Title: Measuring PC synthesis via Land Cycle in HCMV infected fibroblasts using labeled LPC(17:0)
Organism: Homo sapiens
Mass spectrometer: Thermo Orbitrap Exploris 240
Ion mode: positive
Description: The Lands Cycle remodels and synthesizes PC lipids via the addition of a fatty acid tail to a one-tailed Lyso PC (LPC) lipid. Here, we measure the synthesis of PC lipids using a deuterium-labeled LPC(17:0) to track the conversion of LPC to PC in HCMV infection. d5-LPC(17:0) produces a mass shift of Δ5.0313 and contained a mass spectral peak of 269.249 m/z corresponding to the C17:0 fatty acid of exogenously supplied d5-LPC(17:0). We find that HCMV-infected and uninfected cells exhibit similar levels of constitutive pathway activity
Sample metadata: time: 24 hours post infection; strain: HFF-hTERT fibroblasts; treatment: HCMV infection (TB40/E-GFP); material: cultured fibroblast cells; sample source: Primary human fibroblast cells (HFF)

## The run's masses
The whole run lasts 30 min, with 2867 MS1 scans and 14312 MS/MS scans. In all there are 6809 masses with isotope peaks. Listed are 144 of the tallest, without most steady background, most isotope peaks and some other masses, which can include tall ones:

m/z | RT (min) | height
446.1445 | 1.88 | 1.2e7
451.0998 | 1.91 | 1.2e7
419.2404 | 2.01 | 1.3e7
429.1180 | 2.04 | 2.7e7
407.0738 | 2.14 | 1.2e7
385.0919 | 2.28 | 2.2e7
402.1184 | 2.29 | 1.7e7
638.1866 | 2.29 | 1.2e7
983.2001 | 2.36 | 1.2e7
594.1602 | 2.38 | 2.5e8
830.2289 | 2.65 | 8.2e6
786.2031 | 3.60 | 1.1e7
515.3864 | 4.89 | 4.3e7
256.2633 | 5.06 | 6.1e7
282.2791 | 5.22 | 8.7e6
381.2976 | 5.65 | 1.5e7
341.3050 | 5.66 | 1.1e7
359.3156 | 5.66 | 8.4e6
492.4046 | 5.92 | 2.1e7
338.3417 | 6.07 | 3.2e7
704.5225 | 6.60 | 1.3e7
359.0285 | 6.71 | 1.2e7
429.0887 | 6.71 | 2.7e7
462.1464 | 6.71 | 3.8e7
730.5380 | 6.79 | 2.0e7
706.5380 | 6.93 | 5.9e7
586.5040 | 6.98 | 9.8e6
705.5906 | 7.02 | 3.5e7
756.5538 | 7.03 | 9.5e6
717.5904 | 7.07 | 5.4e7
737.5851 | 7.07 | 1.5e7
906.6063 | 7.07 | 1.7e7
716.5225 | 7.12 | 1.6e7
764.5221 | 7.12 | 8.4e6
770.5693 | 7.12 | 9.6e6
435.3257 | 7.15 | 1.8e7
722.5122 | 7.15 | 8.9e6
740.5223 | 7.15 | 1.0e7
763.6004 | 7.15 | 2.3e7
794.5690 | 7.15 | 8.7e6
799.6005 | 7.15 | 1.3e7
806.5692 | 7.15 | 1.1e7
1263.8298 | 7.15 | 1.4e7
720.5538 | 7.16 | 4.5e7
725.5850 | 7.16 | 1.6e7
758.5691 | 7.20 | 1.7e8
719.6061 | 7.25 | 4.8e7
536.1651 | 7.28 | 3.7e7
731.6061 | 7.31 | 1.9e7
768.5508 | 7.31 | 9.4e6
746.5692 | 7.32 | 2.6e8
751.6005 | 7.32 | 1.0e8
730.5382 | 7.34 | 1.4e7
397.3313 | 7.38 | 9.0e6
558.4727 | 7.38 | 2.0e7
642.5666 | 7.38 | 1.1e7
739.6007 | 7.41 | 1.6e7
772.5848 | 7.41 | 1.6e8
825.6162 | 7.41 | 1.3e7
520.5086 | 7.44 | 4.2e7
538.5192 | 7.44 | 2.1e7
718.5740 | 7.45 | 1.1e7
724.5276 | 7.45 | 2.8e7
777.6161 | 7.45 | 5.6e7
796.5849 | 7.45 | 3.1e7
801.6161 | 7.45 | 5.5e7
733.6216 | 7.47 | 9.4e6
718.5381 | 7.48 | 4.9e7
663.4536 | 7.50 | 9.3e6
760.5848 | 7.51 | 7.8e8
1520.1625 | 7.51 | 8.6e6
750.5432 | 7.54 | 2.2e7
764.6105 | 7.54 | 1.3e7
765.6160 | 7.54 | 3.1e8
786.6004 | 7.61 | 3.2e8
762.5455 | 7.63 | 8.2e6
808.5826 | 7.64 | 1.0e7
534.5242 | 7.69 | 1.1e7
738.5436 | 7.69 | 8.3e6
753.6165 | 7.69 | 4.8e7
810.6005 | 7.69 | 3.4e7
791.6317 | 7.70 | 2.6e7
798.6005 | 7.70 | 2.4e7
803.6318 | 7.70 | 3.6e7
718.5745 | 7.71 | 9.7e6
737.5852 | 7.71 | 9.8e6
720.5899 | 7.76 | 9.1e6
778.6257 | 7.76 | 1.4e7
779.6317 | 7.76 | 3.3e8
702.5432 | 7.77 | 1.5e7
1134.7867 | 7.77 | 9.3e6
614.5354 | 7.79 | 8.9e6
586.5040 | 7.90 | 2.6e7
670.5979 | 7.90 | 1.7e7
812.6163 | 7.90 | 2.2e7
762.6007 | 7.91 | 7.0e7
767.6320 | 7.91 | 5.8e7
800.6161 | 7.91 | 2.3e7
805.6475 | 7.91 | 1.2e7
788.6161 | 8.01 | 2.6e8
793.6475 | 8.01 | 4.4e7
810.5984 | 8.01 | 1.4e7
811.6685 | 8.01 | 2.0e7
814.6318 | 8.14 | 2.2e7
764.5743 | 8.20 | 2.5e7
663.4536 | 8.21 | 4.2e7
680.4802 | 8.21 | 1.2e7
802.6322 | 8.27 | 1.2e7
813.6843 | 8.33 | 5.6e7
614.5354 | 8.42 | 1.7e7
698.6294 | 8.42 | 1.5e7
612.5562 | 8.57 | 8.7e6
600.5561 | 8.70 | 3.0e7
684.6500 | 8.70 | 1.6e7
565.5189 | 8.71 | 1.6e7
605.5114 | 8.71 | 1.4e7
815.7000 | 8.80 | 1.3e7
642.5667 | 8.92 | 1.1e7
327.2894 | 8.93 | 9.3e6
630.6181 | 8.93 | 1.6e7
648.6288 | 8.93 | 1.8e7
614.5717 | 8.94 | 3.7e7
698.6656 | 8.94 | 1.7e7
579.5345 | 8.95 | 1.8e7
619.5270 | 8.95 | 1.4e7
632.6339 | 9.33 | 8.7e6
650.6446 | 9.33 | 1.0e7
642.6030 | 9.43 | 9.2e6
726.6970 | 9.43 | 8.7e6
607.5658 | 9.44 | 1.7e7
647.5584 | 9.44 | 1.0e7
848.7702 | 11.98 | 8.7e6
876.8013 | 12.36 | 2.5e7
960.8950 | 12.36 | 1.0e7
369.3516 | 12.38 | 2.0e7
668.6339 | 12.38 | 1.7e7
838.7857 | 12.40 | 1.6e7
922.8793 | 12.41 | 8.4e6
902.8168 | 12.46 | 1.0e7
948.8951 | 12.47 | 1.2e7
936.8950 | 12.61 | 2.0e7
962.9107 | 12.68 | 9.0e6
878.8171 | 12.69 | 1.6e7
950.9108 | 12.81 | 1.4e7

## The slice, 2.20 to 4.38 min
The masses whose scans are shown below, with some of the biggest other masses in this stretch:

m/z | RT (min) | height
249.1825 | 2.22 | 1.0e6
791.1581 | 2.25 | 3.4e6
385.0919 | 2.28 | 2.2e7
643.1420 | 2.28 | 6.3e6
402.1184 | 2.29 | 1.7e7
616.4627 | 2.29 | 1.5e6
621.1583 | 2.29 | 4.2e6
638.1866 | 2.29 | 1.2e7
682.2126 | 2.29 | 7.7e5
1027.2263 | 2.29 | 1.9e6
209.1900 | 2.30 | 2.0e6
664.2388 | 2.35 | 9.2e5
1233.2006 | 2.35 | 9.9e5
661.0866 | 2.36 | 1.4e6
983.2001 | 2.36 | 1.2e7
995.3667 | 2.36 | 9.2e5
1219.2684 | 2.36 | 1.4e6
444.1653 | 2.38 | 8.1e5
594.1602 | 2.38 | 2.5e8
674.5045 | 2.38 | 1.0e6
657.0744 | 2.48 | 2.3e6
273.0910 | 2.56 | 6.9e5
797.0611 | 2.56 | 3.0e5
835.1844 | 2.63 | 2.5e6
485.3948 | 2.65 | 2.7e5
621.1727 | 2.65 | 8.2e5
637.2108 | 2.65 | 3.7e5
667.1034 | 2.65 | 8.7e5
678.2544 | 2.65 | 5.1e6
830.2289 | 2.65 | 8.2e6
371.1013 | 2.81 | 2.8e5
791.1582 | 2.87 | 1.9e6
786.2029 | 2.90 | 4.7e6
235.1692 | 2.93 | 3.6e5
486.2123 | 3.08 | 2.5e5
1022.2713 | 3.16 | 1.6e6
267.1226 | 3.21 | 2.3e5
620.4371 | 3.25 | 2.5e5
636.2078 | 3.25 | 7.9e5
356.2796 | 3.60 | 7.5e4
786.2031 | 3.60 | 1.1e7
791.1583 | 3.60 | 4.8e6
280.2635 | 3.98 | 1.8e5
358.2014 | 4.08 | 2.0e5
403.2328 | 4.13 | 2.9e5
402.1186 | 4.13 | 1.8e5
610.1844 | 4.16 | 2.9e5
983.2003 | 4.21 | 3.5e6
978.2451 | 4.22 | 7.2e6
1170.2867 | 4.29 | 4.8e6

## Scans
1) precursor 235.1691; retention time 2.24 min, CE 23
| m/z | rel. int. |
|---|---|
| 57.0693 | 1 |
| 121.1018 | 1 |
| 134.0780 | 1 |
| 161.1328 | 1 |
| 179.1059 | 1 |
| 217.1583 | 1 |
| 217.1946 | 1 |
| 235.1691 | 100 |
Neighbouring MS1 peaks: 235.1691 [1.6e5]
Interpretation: Ion C15H23O2+, likely [M+H]+ of C15H22O2; structure open. Confidence 1.00.
Peaks: 57.0693 C4H9+; 121.1018 C9H13+; 161.1328 C12H17+ (loss of C3H6O2); 179.1059 C11H15O2+ (loss of C4H8); 217.1583 C15H21O+ (loss of H2O); 235.1691 precursor

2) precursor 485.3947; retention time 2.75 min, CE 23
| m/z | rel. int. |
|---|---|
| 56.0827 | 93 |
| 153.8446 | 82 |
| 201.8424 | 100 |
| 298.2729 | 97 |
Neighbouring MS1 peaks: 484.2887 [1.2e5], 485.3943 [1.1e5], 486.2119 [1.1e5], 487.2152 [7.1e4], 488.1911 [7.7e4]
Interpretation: Best ion formula, uncertain: C27H53N2O5+. Another ion of the same compound would help confirm this. Much of the strong signal is not assigned to this ion.

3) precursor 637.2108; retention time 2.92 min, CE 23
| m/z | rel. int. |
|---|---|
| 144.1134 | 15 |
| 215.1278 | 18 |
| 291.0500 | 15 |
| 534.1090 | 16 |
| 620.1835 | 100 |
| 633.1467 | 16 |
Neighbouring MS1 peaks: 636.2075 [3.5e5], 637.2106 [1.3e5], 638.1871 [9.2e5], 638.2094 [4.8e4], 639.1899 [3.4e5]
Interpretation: Formula only (level 4): ion C23H37ClF3N4O11+; adduct uncertain.
Peaks: 144.1134 C6H14N3O+; 215.1278 C11H19O4+; 534.1090 C18H24ClF3N3O10+; 620.1835 C23H34ClF3N3O11+ (loss of NH3)

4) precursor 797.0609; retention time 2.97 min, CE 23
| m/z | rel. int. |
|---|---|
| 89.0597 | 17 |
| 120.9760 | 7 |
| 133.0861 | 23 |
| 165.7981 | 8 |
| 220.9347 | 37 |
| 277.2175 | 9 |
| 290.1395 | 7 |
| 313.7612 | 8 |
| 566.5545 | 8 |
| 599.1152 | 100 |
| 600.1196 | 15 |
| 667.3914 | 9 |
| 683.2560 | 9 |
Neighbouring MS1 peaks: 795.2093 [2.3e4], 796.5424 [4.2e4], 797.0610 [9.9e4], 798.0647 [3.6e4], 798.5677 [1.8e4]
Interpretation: Not annotated.

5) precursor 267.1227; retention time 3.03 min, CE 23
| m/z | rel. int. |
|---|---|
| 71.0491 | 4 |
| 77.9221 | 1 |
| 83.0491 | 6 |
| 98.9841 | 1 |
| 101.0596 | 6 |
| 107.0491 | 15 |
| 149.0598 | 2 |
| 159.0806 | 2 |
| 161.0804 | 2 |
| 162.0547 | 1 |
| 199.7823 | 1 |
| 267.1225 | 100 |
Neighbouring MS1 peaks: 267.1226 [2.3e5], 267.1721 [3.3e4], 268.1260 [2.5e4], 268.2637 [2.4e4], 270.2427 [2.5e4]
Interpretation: Ion formula C14H19O5+; adduct and structure open. Confidence 0.99.
Peaks: 71.0491 C4H7O+; 83.0491 C5H7O+; 101.0596 C5H9O2+; 107.0491 C7H7O+; 149.0598 C9H9O2+; 159.0806 C11H11O+; 161.0804 C7H13O4+; 267.1225 precursor

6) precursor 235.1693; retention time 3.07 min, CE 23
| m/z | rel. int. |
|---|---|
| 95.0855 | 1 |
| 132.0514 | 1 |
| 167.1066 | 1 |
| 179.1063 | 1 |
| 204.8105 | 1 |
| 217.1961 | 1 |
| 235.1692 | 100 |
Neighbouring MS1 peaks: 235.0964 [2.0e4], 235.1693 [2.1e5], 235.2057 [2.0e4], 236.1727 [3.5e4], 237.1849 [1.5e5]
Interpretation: Ion formula C15H23O2+; adduct and structure open. Confidence 0.95.
Peaks: 95.0855 C7H11+; 167.1066 C10H15O2+ (loss of C5H8); 179.1063 C11H15O2+ (loss of C4H8); 235.1692 precursor

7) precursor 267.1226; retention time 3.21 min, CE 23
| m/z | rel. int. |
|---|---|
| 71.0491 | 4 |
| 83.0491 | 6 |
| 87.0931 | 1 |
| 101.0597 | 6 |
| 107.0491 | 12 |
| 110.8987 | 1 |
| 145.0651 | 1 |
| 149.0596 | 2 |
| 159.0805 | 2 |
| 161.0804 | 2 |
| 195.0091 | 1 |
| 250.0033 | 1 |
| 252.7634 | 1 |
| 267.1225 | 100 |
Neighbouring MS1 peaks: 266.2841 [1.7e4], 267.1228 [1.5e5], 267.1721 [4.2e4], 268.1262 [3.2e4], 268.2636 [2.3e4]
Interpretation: Ion formula C14H19O5+; adduct and structure open. Confidence 0.99.
Peaks: 71.0491 C4H7O+; 83.0491 C5H7O+; 101.0597 C5H9O2+; 107.0491 C7H7O+; 145.0651 C10H9O+; 149.0596 C9H9O2+; 159.0805 C11H11O+; 161.0804 C7H13O4+; 267.1225 precursor

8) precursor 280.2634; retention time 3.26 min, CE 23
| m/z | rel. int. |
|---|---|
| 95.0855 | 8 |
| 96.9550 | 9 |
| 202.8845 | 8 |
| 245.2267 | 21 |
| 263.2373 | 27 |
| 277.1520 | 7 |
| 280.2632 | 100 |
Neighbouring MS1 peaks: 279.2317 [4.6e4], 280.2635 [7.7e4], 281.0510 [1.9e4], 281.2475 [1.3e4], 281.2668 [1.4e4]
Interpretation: Ion formula C18H34NO+; adduct and structure open. Confidence 1.00. Class: Fatty Acyls.
Peaks: 95.0855 C7H11+; 245.2267 C18H29+ (loss of H2O + NH3); 263.2373 C18H31O+ (loss of NH3); 280.2632 precursor

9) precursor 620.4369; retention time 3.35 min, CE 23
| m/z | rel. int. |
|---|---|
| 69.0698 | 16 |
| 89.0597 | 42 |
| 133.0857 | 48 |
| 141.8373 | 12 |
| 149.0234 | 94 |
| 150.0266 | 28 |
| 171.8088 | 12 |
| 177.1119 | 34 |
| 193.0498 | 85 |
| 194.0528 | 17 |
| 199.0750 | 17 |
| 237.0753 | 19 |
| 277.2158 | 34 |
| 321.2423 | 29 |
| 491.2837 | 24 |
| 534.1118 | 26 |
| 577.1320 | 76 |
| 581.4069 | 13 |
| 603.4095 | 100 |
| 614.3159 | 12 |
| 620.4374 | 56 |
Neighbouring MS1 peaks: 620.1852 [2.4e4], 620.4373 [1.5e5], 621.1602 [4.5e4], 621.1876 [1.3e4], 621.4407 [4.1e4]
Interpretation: Ion C32H62NO10+, likely [M+NH4]+ of C32H58O10; structure open. Confidence 0.96.
Candidates for C32H58O10 [M+NH4]+, with the chance of each: Igepal CA, CC(C)(C)CC(C)(C)c1ccc(OCCOCCOCCOCCOCCOCCOCCOCCOCCO)cc1: 0.49; CCCCCCCCc1ccc(OCCOCCOCCOCCOCCOCCOCCOCCOCCO)cc1: 0.13; something else: 0.38
Peaks: 69.0698 C5H9+; 89.0597 C4H9O2+; 133.0857 C6H13O3+; 149.0234 C8H5O3+; 177.1119 C8H17O4+; 193.0498 C10H9O4+; 199.0750 C13H11O2+; 237.0753 C12H13O5+; 277.2158 C18H29O2+; 321.2423 C20H33O3+; 491.2837 C24H43O10+; 603.4095 C32H59O10+ (loss of NH3); 620.4374 precursor

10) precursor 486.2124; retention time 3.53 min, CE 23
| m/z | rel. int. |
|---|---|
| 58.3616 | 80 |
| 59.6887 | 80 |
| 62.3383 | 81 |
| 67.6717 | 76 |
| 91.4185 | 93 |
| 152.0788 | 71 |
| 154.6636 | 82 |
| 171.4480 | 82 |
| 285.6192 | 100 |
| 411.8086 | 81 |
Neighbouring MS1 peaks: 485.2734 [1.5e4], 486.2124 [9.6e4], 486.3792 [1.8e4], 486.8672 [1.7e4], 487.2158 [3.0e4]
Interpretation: Best ion formula, uncertain: C26H32NO8+. Another ion of the same compound would help confirm this. Much of the strong signal is not assigned to this ion.

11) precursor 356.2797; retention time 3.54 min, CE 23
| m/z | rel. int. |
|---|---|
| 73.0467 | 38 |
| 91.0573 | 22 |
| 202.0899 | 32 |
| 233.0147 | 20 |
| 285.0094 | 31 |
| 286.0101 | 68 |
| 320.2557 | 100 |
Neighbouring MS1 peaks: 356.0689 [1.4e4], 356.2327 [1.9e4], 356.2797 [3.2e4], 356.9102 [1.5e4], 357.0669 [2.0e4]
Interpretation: Best ion formula, uncertain: C20H38NO4+. A better scan would help confirm this. The spectrum may be mixed.

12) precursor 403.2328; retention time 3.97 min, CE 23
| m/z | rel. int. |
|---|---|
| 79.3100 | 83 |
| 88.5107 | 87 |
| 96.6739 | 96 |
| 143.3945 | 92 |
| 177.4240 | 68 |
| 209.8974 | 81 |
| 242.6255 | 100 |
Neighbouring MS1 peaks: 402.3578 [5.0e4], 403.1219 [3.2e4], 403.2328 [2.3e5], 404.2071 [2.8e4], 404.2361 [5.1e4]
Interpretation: Best ion formula, uncertain: C20H35O8+. May be an in-source fragment. Much of the strong signal is not assigned to this ion.

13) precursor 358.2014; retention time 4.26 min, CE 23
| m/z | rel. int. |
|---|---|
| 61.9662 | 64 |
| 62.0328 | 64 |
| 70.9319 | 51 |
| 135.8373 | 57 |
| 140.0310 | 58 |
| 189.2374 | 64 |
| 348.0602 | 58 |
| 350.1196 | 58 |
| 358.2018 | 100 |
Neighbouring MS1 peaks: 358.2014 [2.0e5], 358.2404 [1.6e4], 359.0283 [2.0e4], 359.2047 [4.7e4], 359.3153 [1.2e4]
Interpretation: Best ion formula, uncertain: C21H28NO4+. A better scan would help confirm this.

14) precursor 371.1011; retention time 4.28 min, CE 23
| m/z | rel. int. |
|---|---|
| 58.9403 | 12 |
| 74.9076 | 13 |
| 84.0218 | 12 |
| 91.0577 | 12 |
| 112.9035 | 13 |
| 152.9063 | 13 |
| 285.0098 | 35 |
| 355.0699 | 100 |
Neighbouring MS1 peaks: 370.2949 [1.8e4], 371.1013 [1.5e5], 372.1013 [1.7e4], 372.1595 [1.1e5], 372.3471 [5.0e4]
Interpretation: Likely siloxane background ion. A better scan would help confirm this. Confidence 0.93.

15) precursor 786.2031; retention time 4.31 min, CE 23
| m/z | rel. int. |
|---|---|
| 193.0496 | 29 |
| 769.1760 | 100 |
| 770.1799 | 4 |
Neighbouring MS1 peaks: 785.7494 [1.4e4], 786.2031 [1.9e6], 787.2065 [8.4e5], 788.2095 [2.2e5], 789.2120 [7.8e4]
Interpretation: Likely O=C1OCCOC(=O)c2ccc(cc2)C(=O)OCCOC(=O)c2ccc(cc2)C(=O)OCCOC(=O)c2ccc(cc2)C(=O)OCCOC(=O)c2ccc1cc2 (C40H32O16, [M+NH4]+). Confidence 0.72.
Candidates for C40H32O16 [M+NH4]+, with the chance of each: O=C1OCCOC(=O)c2ccc(cc2)C(=O)OCCOC(=O)c2ccc(cc2)C(=O)OCCOC(=O)c2ccc(cc2)C(=O)OCCOC(=O)c2ccc1cc2: 0.72; something else: 0.28
Peaks: 193.0496 C10H9O4+; 769.1760 C40H33O16+ (loss of NH3)

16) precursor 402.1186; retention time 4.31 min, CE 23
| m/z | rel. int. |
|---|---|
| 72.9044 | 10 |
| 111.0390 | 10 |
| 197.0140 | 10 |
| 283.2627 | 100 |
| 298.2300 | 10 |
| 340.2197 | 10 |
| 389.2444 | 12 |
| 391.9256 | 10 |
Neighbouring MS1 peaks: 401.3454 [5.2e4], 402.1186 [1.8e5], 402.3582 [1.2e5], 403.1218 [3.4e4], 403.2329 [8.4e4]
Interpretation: Best ion formula, uncertain: C20H20NO8+. Another ion of the same compound would help confirm this.

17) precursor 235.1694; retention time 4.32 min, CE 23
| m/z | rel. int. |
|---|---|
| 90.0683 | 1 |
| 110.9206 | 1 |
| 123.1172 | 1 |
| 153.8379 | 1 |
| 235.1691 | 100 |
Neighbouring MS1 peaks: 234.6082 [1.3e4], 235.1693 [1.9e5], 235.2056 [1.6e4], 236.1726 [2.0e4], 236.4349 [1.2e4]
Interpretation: Ion C15H23O2+, likely [M+H]+ of C15H22O2; structure open. Confidence 0.76.
Peaks: 123.1172 C9H15+; 235.1691 precursor

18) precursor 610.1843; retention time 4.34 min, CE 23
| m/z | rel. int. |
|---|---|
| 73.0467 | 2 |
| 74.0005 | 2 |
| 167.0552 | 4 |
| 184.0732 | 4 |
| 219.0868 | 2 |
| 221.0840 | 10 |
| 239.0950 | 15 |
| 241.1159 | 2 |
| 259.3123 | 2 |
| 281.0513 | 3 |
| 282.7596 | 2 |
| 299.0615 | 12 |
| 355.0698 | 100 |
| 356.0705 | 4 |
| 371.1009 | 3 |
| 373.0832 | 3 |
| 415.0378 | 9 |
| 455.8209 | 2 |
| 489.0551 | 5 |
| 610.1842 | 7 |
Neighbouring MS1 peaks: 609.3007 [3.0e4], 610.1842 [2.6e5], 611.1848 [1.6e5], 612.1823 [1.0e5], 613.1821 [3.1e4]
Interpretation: Likely siloxane background ion. Confidence 0.95.

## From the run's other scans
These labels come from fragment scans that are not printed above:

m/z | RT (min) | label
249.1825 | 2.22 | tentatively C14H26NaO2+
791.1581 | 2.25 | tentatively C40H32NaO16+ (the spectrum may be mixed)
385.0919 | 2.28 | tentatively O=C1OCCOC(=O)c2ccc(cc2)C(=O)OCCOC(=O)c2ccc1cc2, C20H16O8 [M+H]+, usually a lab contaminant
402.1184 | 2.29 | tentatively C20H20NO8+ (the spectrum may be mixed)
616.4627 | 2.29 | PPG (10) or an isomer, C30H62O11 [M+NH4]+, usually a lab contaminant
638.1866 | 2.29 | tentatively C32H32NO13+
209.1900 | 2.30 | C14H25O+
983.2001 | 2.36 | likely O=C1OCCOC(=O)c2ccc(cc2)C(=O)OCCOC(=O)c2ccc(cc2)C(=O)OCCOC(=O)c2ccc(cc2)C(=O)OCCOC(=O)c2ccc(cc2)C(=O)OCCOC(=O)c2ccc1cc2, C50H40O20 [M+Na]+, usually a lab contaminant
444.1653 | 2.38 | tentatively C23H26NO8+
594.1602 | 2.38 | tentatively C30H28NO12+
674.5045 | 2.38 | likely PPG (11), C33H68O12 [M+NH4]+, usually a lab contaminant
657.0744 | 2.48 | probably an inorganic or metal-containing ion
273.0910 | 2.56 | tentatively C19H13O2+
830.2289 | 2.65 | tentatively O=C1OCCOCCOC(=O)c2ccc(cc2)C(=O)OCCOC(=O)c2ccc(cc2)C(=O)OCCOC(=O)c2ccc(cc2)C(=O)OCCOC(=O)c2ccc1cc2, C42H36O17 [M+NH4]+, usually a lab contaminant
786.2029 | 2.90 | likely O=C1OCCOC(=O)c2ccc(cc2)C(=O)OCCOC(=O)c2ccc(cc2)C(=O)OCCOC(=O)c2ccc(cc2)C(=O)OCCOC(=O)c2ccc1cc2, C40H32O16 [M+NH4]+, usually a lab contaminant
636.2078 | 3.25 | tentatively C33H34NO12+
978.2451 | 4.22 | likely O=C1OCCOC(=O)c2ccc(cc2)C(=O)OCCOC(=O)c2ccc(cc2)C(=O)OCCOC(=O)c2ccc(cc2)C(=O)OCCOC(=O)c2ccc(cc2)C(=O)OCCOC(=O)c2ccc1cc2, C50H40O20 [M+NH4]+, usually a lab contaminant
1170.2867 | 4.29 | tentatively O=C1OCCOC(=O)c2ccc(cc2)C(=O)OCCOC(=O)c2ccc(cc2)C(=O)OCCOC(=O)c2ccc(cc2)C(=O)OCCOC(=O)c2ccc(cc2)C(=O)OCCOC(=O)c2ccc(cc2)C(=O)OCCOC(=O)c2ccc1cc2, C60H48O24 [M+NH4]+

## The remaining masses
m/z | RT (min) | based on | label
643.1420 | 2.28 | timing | probably [M+Na]+ of the molecule that gives 638.1866 (tentatively C32H28O13)
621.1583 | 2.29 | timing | probably [M+H]+ of the molecule that gives 638.1866 (tentatively C32H28O13)
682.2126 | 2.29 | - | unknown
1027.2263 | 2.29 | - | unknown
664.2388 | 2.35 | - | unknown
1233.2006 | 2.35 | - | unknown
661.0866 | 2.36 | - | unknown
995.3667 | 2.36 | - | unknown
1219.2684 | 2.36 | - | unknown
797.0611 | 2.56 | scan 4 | unknown
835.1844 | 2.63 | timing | probably [M+Na]+ of the molecule that gives 830.2289 (C42H36O17), usually a lab contaminant
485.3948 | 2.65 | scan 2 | tentatively C27H53N2O5+ (the spectrum may be mixed)
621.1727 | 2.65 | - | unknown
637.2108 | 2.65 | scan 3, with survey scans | probably an isotope peak of 636.2076, and not the ion that its scan alone suggests
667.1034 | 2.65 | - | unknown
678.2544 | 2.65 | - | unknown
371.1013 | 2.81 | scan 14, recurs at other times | probably a siloxane background ion (perhaps background, or a peak's tail)
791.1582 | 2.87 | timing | probably [M+Na]+ of the molecule that gives 786.2029 (C40H32O16), usually a lab contaminant
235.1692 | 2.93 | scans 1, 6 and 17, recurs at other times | probably C15H22O2 [M+H]+ (perhaps background, or a peak's tail)
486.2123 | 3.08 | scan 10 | tentatively C26H32NO8+ (the spectrum may be mixed)
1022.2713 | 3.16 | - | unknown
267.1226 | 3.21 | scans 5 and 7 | C14H19O5+
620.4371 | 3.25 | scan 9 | probably C32H58O10 [M+NH4]+
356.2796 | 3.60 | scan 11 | tentatively C20H38NO4+ (the spectrum may be mixed)
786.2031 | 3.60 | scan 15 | likely O=C1OCCOC(=O)c2ccc(cc2)C(=O)OCCOC(=O)c2ccc(cc2)C(=O)OCCOC(=O)c2ccc(cc2)C(=O)OCCOC(=O)c2ccc1cc2, C40H32O16 [M+NH4]+, usually a lab contaminant
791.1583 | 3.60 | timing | probably [M+Na]+ of the molecule that gives 786.2031 (C40H32O16), usually a lab contaminant
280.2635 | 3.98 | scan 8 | C18H34NO+
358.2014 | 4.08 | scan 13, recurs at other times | tentatively C21H28NO4+ (perhaps background, or a peak's tail)
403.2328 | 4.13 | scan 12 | tentatively C20H35O8+ (the spectrum may be mixed)
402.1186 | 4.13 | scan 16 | tentatively C20H20NO8+
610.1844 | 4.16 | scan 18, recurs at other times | probably a siloxane background ion (perhaps background, or a peak's tail)
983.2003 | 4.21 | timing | probably [M+Na]+ of the molecule that gives 978.2451 (C50H40O20), usually a lab contaminant

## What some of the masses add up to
- At 2.29 min, 3 masses probably come from one molecule, C32H28O13: 638.1866 [M+NH4]+, 621.1583 [M+H]+ and 643.1420 [M+Na]+.
- At 2.65 min, 2 masses probably come from one molecule, tentatively O=C1OCCOCCOC(=O)c2ccc(cc2)C(=O)OCCOC(=O)c2ccc(cc2)C(=O)OCCOC(=O)c2ccc(cc2)C(=O)OCCOC(=O)c2ccc1cc2 (C42H36O17), usually a lab contaminant: 830.2289 [M+NH4]+ and 835.1844 [M+Na]+.
- At 2.90 min, 2 masses probably come from one molecule, likely O=C1OCCOC(=O)c2ccc(cc2)C(=O)OCCOC(=O)c2ccc(cc2)C(=O)OCCOC(=O)c2ccc(cc2)C(=O)OCCOC(=O)c2ccc1cc2 (C40H32O16), usually a lab contaminant: 786.2029 [M+NH4]+ and 791.1582 [M+Na]+.
- At 3.60 min, 2 masses probably come from one molecule, likely O=C1OCCOC(=O)c2ccc(cc2)C(=O)OCCOC(=O)c2ccc(cc2)C(=O)OCCOC(=O)c2ccc(cc2)C(=O)OCCOC(=O)c2ccc1cc2 (C40H32O16), usually a lab contaminant: 786.2031 [M+NH4]+ and 791.1583 [M+Na]+.
- At 4.22 min, 2 masses probably come from one molecule, likely O=C1OCCOC(=O)c2ccc(cc2)C(=O)OCCOC(=O)c2ccc(cc2)C(=O)OCCOC(=O)c2ccc(cc2)C(=O)OCCOC(=O)c2ccc(cc2)C(=O)OCCOC(=O)c2ccc1cc2 (C50H40O20), usually a lab contaminant: 978.2451 [M+NH4]+ and 983.2003 [M+Na]+.